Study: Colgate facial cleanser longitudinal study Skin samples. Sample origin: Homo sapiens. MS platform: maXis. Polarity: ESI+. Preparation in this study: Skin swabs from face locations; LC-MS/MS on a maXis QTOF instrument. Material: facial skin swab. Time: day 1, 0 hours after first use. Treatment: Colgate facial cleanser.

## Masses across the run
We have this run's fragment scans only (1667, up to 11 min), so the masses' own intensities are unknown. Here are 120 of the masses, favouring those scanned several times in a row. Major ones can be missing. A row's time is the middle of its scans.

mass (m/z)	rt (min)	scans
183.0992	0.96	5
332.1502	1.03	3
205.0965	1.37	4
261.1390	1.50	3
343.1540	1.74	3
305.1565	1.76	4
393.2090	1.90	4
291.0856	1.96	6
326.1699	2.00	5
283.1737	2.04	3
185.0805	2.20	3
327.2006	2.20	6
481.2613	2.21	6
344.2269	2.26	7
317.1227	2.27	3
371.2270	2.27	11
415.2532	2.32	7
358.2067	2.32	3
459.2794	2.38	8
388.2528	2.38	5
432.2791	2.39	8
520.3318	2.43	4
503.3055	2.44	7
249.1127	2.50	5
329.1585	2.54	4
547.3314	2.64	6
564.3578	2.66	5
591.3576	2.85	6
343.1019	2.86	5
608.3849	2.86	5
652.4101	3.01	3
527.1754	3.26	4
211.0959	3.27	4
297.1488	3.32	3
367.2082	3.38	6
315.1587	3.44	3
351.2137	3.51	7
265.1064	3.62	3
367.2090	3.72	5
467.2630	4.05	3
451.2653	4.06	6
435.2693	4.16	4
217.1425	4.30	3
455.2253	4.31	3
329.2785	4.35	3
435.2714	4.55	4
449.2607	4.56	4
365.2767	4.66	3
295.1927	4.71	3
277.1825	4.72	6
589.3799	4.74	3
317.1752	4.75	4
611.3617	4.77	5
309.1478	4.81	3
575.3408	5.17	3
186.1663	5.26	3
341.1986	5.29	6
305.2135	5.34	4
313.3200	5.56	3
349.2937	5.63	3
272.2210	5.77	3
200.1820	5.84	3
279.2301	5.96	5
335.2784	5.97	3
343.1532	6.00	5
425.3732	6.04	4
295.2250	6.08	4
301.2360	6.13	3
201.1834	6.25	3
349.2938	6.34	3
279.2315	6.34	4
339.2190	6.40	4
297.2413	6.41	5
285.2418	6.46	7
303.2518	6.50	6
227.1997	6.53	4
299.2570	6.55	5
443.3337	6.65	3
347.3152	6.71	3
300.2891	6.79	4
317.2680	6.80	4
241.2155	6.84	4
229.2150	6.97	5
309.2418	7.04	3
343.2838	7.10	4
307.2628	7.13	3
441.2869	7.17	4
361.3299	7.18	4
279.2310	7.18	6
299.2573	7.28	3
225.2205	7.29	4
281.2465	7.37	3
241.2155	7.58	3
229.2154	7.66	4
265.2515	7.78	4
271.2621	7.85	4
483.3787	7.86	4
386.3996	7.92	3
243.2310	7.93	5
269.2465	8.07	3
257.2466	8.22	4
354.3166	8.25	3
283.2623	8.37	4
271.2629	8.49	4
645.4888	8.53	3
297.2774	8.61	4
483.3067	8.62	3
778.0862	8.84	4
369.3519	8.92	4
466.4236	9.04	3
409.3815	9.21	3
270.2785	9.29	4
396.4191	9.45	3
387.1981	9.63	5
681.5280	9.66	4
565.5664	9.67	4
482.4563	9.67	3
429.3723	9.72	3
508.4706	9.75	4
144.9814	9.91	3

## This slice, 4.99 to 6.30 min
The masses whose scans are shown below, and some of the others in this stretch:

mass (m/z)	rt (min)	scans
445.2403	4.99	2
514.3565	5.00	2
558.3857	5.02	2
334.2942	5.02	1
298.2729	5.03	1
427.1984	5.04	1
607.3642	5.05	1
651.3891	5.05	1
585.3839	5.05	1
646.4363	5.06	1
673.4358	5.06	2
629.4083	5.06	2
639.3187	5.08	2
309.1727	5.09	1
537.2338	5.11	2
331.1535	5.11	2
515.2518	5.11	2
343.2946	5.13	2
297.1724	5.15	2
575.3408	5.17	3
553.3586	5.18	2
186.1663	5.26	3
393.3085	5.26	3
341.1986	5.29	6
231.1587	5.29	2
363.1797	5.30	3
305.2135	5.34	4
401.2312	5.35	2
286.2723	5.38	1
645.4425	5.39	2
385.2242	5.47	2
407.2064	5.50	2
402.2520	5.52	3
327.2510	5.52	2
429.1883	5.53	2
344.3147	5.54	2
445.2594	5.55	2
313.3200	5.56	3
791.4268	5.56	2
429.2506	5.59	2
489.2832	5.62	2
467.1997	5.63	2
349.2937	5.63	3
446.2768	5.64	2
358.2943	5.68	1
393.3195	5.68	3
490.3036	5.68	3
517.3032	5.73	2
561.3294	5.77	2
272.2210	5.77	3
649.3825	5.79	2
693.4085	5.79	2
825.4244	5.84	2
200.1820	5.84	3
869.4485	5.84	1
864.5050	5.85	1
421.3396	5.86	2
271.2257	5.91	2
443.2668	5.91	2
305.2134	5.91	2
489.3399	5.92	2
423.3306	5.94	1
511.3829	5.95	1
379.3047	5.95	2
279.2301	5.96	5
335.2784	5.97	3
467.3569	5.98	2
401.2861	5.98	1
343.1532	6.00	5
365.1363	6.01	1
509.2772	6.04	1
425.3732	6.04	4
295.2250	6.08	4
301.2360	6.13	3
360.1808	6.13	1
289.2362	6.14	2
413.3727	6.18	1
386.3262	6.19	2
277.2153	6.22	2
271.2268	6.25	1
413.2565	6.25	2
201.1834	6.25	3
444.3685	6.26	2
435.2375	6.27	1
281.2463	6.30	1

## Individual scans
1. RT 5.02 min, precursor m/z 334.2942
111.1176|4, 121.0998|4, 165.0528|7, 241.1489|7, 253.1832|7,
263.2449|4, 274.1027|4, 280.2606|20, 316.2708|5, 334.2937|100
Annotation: Ion formula probably C18H40NO4+. A better scan would help confirm this.

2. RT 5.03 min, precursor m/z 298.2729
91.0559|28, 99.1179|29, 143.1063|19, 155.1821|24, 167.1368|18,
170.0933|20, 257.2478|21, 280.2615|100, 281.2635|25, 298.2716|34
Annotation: Ion formula C18H36NO2+; adduct and structure open. Much of the strong signal is not assigned to this ion.

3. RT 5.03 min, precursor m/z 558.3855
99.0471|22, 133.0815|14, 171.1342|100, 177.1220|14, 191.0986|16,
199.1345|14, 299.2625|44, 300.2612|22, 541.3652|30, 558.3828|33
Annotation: Ion formula C26H56NO11+; adduct and structure open. A better scan would help confirm this. Much of the strong signal is not assigned to this ion.

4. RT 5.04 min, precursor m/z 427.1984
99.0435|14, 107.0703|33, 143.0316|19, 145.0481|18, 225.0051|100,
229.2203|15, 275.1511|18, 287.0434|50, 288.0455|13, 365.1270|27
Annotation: Ion C18H35O9S+, likely [M+H]+ of C18H34O9S; structure open. Confidence 0.91. Class: Fatty Acyls. A better scan would help confirm this.
Possible structures for C18H34O9S [M+H]+ (probability):
- 0.08 CCCCCCCCCCOCCOCCOC(=O)CC(C(=O)O)S(=O)(=O)O (in silico)
- 0.08 CCCCCCCCCCOCCOCCOC(=O)C(CC(=O)O)S(=O)(=O)O (in silico)
- 0.84 none of these
Peak assignments:
- 99.0435 = C5H7O2+
- 107.0703 = C4H11O3+
- 145.0481 = C6H9O4+
- 225.0051 = C6H9O7S+
- 287.0434 = C8H15O9S+
- 365.1270 = C15H25O8S+

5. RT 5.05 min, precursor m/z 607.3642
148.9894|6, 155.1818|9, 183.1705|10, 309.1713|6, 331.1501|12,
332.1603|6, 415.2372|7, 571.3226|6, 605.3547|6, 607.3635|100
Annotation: Ion formula probably C28H56NaO12+. Another ion of the same compound would help confirm this.

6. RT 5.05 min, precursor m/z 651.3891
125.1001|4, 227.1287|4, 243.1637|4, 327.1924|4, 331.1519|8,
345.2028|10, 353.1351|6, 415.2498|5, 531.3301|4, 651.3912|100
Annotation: Ion formula probably C30H60NaO13+. Another ion of the same compound would help confirm this. Confidence 0.70.
Peak assignments:
- 227.1287 = C12H19O4+
- 415.2498 = C18H39O10+
- 651.3912 = C30H60NaO13+ precursor

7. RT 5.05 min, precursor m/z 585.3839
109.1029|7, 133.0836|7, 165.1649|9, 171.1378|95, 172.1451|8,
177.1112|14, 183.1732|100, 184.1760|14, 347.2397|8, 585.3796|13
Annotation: Ion formula probably C28H57O12+. Confidence 0.84.
Possible structures for C28H56O12 [M+H]+ (probability):
- 0.15 CCCCCCCC(=O)OCCOCCOCCOCCOCCOCCOCCOCCOCCOCCO
- 0.08 CCCCC(CC)C(=O)OCCOCCOCCOCCOCCOCCOCCOCCOCCOCCO
- 0.03 CCCCCCCC(=O)OCCOCCOCCOCCOCC(O)COCCOCCOCCOCCOC
- 0.74 none of these
Peak assignments:
- 165.1649 = C12H21+
- 171.1378 = C10H19O2+
- 177.1112 = C8H17O4+
- 183.1732 = C12H23O+
- 347.2397 = C18H35O6+
- 585.3796 = C28H57O12+ precursor

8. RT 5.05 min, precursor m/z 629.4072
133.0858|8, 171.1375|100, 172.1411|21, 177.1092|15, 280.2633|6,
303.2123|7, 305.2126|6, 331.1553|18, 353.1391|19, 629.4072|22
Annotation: Ion formula probably C30H61O13+. Confidence 0.60.
Possible structures for C30H60O13 [M+H]+ (probability):
- 0.14 CCCCC(CC)C(=O)OCCOCCOCCOCCOCCOCCOCCOCCOCCOCCOCCO
- 0.08 CCCCCCCC(=O)OCCOCCOCCOCCOCCOCCOCCOCCOCCOCCOCCO
- 0.78 none of these
Peak assignments:
- 133.0858 = C6H13O3+
- 171.1375 = C10H19O2+
- 303.2123 = C23H27+
- 305.2126 = C19H29O3+
- 331.1553 = C19H23O5+
- 629.4072 = C30H61O13+ precursor

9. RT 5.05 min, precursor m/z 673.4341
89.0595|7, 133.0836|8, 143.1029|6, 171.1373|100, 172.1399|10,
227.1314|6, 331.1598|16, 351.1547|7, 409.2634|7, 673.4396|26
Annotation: Ion formula probably C32H65O14+. Confidence 0.73.
Peak assignments:
- 89.0595 = C4H9O2+
- 171.1373 = C10H19O2+
- 331.1598 = C12H27O10+
- 673.4396 = C32H65O14+ precursor

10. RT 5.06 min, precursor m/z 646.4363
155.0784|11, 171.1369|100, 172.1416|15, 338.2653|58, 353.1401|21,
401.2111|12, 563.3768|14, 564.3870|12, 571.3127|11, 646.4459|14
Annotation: Ion formula C30H64NO13+; adduct and structure open. A better scan would help confirm this.

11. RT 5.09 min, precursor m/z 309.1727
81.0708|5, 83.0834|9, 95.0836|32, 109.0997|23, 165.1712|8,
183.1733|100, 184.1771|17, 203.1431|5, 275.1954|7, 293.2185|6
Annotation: Ion C14H29O5S+, likely [M+H]+ of C14H28O5S; structure open. A better scan would help confirm this. Confidence 0.75.
Possible structures for C14H28O5S [M+H]+ (probability):
- 0.26 2-dodecanoyloxyethanesulfonic acid, CCCCCCCCCCCC(=O)OCCS(=O)(=O)O
- 0.03 2-hydroxyethylsulfonyl dodecanoate, CCCCCCCCCCCC(=O)OS(=O)(=O)CCO
- 0.71 none of these
Peak assignments:
- 81.0708 = C6H9+
- 109.0997 = C8H13+
- 183.1733 = C12H23O+
- 203.1431 = C14H19O+

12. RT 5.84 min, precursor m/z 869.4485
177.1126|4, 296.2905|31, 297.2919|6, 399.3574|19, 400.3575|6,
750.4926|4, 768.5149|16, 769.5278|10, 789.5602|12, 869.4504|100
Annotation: No formula scored well. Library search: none.

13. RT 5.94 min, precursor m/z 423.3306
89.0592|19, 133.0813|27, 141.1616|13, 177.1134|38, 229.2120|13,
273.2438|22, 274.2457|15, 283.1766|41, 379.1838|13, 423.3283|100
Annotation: Ion formula probably C22H47O7+.

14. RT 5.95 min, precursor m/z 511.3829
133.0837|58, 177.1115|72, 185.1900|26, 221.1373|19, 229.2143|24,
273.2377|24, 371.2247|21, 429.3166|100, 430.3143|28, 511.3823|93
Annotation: Ion C26H55O9+, likely [M+H]+ of C26H54O9; structure open.

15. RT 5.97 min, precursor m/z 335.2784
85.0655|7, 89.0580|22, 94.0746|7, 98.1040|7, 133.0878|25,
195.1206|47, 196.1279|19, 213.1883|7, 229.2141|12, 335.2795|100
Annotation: Ion C18H39O5+, likely [M+H]+ of C18H38O5; structure open. Much of the strong signal is not assigned to this ion.

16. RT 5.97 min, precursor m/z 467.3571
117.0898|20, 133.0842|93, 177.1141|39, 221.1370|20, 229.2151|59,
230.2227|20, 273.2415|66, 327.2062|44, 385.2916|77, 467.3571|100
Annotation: Ion formula probably C24H51O8+.

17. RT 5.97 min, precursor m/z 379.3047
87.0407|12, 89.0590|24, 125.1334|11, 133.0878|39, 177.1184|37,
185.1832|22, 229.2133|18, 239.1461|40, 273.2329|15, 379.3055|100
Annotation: Ion formula C20H43O6+; adduct and structure open. A better scan would help confirm this. Much of the strong signal is not assigned to this ion.

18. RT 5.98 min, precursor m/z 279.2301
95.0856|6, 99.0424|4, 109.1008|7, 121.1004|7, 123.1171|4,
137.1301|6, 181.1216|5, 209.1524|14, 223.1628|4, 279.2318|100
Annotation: Ion formula C18H31O2+; adduct and structure open.

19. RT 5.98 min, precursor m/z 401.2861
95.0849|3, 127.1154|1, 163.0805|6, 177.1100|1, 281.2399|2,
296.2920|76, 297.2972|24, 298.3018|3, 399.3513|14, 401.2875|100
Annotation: Ion formula probably C20H42NaO6+. Another ion of the same compound would help confirm this.

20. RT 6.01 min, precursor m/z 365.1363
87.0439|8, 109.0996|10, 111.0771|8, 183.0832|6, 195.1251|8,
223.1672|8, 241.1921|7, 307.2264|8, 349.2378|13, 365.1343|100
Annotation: Ion formula probably C20H22NaO5+. Another ion of the same compound would help confirm this.

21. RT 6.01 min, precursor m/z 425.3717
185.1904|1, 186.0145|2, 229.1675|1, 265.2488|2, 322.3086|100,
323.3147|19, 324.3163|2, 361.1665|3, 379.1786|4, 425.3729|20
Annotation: [M+H]+ of C25H48N2O3; a weak lead is CCCCCCCCC=CCCCCCCCC(=O)NCCC[N+](C)(C)CC(=O)[O-] or something close to it. Confidence 0.69.
Peak assignments:
- 322.3086 = C21H40NO+
- 425.3729 = C25H49N2O3+ precursor

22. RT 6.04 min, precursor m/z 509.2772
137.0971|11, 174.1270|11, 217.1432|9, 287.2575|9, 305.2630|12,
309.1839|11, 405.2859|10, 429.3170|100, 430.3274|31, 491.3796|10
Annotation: Ion formula probably C22H46NaO9S+. A better scan would help confirm this. Confidence 0.60.
Possible structures for C22H46O9S [M+Na]+ (probability):
- 0.35 C12-alkyl-5-ethoxy-sulfate, CCCCCCCCCCCCOCCOCCOCCOCCOCCOS(=O)(=O)O
- 0.65 none of these
Peak assignments:
- 137.0971 = C9H13O+
- 217.1432 = C11H21O4+
- 287.2575 = C17H35O3+
- 405.2859 = C21H41O7+
- 429.3170 = C22H46NaO6+ (SO3 lost)

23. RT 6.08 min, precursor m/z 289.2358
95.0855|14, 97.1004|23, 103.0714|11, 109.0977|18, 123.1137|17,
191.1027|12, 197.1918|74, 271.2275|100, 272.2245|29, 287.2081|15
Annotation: Ion formula C16H33O4+; adduct and structure open. A better scan would help confirm this.

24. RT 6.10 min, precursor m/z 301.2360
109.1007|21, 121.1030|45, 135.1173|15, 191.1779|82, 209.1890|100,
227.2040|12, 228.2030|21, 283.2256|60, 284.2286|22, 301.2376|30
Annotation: A weak lead: MG 14:1, C17H32O4, [M+H]+. Confidence 0.70.
Peak assignments:
- 109.1007 = C8H13+
- 135.1173 = C10H15+
- 191.1779 = C14H23+
- 209.1890 = C14H25O+ (C3H8O3 lost)
- 283.2256 = C17H31O3+ (H2O lost)
- 301.2376 = C17H33O4+ precursor

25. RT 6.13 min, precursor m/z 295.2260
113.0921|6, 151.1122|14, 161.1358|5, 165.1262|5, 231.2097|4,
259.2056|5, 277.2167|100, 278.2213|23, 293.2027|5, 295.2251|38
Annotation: Ion C18H31O3+, likely [M+H]+ of C18H30O3; structure open. Confidence 0.84.
Peak assignments:
- 151.1122 = C10H15O+
- 165.1262 = C11H17O+
- 231.2097 = C17H27+ (CH2O2 + H2O lost)
- 259.2056 = C18H27O+ (2 H2O lost)
- 277.2167 = C18H29O2+ (H2O lost)
- 295.2251 = C18H31O3+ precursor

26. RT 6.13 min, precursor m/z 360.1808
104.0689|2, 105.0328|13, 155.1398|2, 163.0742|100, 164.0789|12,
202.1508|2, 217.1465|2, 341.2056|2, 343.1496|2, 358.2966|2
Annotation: [M+NH4]+ of C20H22O5; a weak lead is Di(propylene glycol) dibenzoate, CC(COCC(C)OC(=O)c1ccccc1)OC(=O)c1ccccc1 or something close to it. A better scan would help confirm this. Confidence 0.60.
Possible structures for C20H22O5 [M+NH4]+ (probability):
- 0.26 Di(propylene glycol) dibenzoate, CC(COCC(C)OC(=O)c1ccccc1)OC(=O)c1ccccc1
- 0.09 2-(2-benzoyloxypropoxy)propyl benzoate, CC(COC(=O)c1ccccc1)OCC(C)OC(=O)c1ccccc1
- 0.08 2-(1-benzoyloxypropan-2-yloxy)propyl benzoate, CC(COC(=O)c1ccccc1)OC(C)COC(=O)c1ccccc1
- 0.06 3-(3-benzoyloxypropoxy)propyl benzoate, O=C(OCCCOCCCOC(=O)c1ccccc1)c1ccccc1
- 0.51 none of these
Peak assignments:
- 105.0328 = C7H5O+
- 163.0742 = C10H11O2+

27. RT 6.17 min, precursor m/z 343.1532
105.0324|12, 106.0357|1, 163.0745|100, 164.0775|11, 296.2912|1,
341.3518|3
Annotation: Tentatively Di(propylene glycol) dibenzoate, CC(COCC(C)OC(=O)c1ccccc1)OC(=O)c1ccccc1 (C20H22O5, [M+H]+). Confidence 0.61. Class: Benzene and substituted derivatives.
Possible structures for C20H22O5 [M+H]+ (probability):
- 0.61 Di(propylene glycol) dibenzoate, CC(COCC(C)OC(=O)c1ccccc1)OC(=O)c1ccccc1
- 0.11 2-(2-benzoyloxypropoxy)propyl benzoate, CC(COC(=O)c1ccccc1)OCC(C)OC(=O)c1ccccc1
- 0.10 3-(3-benzoyloxypropoxy)propyl benzoate, O=C(OCCCOCCCOC(=O)c1ccccc1)c1ccccc1
- 0.09 2-(1-benzoyloxypropan-2-yloxy)propyl benzoate, CC(COC(=O)c1ccccc1)OC(C)COC(=O)c1ccccc1
- 0.09 none of these
Peak assignments:
- 105.0324 = C7H5O+
- 163.0745 = C10H11O2+

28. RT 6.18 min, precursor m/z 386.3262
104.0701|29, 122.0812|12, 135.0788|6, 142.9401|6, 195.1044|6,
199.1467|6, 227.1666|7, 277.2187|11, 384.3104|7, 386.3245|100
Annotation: Ion formula probably C22H44NO4+.

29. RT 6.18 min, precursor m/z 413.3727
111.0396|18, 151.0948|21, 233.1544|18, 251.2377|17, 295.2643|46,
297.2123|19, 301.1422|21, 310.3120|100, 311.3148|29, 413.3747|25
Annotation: Ion formula probably C24H49N2O3+.

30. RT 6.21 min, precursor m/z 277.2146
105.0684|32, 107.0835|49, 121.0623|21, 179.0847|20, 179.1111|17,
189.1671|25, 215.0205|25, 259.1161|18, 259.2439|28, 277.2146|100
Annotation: Ion formula C18H29O2+; adduct and structure open. A better scan would help confirm this. Much of the strong signal is not assigned to this ion.

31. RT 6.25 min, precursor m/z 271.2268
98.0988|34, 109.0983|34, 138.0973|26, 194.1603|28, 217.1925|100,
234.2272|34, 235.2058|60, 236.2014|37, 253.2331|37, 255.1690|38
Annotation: Ion formula probably C16H31O3+. Much of the strong signal is not assigned to this ion.

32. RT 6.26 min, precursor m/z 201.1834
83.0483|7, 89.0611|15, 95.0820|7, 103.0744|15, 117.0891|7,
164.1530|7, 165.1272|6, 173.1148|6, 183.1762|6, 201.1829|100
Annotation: Ion formula C12H25O2+; adduct and structure open. A better scan would help confirm this.

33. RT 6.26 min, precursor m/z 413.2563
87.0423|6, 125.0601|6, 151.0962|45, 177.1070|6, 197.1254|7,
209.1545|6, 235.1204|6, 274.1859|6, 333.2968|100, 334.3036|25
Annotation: Ion C19H41O7S+, likely [M+H]+ of C19H40O7S; structure open. A better scan would help confirm this. Confidence 0.70.
Possible structures for C19H40O7S [M+H]+ (probability):
- 0.27 2-[2-(2-tridecoxyethoxy)ethoxy]ethyl hydrogen sulfate, CCCCCCCCCCCCCOCCOCCOCCOS(=O)(=O)O
- 0.73 none of these
Peak assignments:
- 125.0601 = C7H9O2+
- 151.0962 = C6H15O4+
- 209.1545 = C13H21O2+
- 333.2968 = C19H41O4+ (SO3 lost)

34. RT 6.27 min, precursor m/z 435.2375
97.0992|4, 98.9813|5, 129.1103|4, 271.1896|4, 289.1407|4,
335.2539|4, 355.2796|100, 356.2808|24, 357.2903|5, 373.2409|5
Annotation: Appears at about the same time as scan 33, and the two masses fit one molecule, C19H40O7S, as [M+H]+ there and [M+Na]+ here. [M+Na]+ of C19H40O7S; a weak lead is 2-[2-(2-tridecoxyethoxy)ethoxy]ethyl hydrogen sulfate, CCCCCCCCCCCCCOCCOCCOCCOS(=O)(=O)O or something close to it. A better scan would help confirm this. Confidence 0.66.
Peak assignments:
- 271.1896 = C13H28NaO4+
- 355.2796 = C19H40NaO4+ (SO3 lost)

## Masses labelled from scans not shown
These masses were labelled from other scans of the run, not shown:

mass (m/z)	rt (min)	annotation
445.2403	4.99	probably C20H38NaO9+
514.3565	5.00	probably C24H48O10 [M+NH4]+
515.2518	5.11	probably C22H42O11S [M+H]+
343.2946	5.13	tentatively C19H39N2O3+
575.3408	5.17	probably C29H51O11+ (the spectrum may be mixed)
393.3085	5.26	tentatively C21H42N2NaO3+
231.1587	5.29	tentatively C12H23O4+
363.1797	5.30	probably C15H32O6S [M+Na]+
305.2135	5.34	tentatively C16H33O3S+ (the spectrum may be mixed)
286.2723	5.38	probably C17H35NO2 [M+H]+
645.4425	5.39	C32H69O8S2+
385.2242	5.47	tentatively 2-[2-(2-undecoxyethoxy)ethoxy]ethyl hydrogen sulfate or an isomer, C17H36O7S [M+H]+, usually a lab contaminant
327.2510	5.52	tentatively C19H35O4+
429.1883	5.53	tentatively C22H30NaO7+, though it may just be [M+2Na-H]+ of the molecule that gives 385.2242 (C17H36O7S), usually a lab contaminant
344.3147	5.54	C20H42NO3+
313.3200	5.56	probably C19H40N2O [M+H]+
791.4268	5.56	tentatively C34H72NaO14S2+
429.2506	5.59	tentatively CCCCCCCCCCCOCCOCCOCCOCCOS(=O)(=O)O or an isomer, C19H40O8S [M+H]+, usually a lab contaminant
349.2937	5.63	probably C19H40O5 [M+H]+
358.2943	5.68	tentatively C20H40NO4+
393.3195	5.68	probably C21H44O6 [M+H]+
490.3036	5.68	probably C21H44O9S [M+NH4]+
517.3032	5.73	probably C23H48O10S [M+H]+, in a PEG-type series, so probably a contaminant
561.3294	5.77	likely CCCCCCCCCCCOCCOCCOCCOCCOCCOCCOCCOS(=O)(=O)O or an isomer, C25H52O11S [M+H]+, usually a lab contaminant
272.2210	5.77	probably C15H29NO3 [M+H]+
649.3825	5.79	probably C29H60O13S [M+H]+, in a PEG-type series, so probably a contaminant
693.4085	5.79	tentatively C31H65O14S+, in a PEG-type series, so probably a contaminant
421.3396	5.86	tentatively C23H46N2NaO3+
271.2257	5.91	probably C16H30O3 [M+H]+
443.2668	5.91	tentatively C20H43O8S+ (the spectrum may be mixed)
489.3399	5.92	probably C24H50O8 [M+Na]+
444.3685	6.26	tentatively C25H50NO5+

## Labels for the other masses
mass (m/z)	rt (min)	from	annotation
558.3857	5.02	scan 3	probably C26H56NO11+ (the spectrum may be mixed)
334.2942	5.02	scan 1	tentatively C18H40NO4+
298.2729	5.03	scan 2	probably C18H36NO2+ (the spectrum may be mixed)
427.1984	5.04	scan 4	probably C18H34O9S [M+H]+
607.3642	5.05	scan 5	tentatively C28H56NaO12+
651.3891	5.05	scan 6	tentatively C30H60NaO13+
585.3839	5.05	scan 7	tentatively C28H57O12+
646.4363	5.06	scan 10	probably C30H64NO13+
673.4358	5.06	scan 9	tentatively C32H65O14+
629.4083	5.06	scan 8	tentatively C30H61O13+
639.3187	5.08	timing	probably [2M+Na]+ of the molecule that gives 309.1727 (C14H28O5S)
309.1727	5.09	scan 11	probably C14H28O5S [M+H]+
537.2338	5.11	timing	probably [M+Na]+ of the molecule that gives 515.2518 (C22H42O11S)
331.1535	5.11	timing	probably [M+Na]+ of the molecule that gives 309.1727 (C14H28O5S)
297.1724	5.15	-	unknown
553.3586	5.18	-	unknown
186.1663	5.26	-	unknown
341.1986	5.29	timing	probably [M+H]+ of the molecule that gives 363.1797 (C15H32O6S)
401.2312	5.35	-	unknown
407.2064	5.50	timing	probably [M+Na]+ of the molecule that gives 385.2242 (C17H36O7S), usually a lab contaminant
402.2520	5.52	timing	probably [M+NH4]+ of the molecule that gives 385.2242 (C17H36O7S), usually a lab contaminant
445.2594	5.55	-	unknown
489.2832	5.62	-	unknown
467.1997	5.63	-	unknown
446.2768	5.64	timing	probably [M+NH4]+ of the molecule that gives 429.2506 (tentatively CCCCCCCCCCCOCCOCCOCCOCCOS(=O)(=O)O or an isomer), usually a lab contaminant
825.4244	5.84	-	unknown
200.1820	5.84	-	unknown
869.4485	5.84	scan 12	unknown
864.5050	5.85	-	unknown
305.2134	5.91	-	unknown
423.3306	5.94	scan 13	tentatively C22H47O7+, in a PEG-type series, so probably a contaminant
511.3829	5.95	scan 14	probably C26H54O9 [M+H]+, in a PEG-type series, so probably a contaminant
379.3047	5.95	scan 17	probably C20H43O6+ (the spectrum may be mixed), in a PEG-type series, so probably a contaminant
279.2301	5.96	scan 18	probably C18H31O2+
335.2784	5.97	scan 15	probably C18H38O5 [M+H]+ (the spectrum may be mixed), in a PEG-type series, so probably a contaminant
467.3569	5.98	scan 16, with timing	probably [M+H]+ of the molecule that gives 489.3399 (C24H50O8)
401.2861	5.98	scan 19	tentatively C20H42NaO6+
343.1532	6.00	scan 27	tentatively Di(propylene glycol) dibenzoate, C20H22O5 [M+H]+, usually a lab contaminant
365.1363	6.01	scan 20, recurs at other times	tentatively C20H22NaO5+ (perhaps background, or a peak's tail)
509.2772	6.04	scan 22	tentatively C22H46NaO9S+
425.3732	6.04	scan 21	tentatively CCCCCCCCC=CCCCCCCCC(=O)NCCC[N+](C)(C)CC(=O)[O-] or an isomer, C25H48N2O3 [M+H]+, usually a lab contaminant
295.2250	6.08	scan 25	probably C18H30O3 [M+H]+
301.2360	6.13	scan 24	tentatively MG 14:1, C17H32O4 [M+H]+
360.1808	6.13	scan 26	tentatively Di(propylene glycol) dibenzoate or an isomer, C20H22O5 [M+NH4]+, usually a lab contaminant
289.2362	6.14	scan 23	probably C16H33O4+
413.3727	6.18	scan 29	tentatively C24H49N2O3+
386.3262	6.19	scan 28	tentatively C22H44NO4+
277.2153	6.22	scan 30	probably C18H29O2+ (the spectrum may be mixed)
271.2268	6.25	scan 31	tentatively C16H31O3+ (the spectrum may be mixed)
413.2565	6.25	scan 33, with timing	probably [M+H]+ of the molecule that gives 435.2375 (C19H40O7S), usually a lab contaminant
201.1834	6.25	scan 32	probably C12H25O2+
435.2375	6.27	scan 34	tentatively 2-[2-(2-tridecoxyethoxy)ethoxy]ethyl hydrogen sulfate or an isomer, C19H40O7S [M+Na]+, usually a lab contaminant
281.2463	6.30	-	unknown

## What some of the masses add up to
- At 5.09 min, 3 masses probably come from one molecule, C14H28O5S: 309.1727 [M+H]+, 331.1535 [M+Na]+ and 639.3187 [2M+Na]+.
- At 5.11 min, 2 masses probably come from one molecule, C22H42O11S: 515.2518 [M+H]+ and 537.2338 [M+Na]+.
- At 5.30 min, 2 masses probably come from one molecule, C15H32O6S: 363.1797 [M+Na]+ and 341.1986 [M+H]+.
- At 5.47 min, 3 masses probably come from one molecule, tentatively 2-[2-(2-undecoxyethoxy)ethoxy]ethyl hydrogen sulfate or an isomer (C17H36O7S), usually a lab contaminant: 385.2242 [M+H]+, 407.2064 [M+Na]+ and 402.2520 [M+NH4]+.
- At 5.59 min, 2 masses probably come from one molecule, tentatively CCCCCCCCCCCOCCOCCOCCOCCOS(=O)(=O)O or an isomer (C19H40O8S), usually a lab contaminant: 429.2506 [M+H]+ and 446.2768 [M+NH4]+.
- At 5.92 min, 2 masses probably come from one molecule, C24H50O8: 489.3399 [M+Na]+ and 467.3569 [M+H]+.
- At 6.27 min, 2 masses probably come from one molecule, tentatively 2-[2-(2-tridecoxyethoxy)ethoxy]ethyl hydrogen sulfate or an isomer (C19H40O7S), usually a lab contaminant: 435.2375 [M+Na]+ and 413.2565 [M+H]+.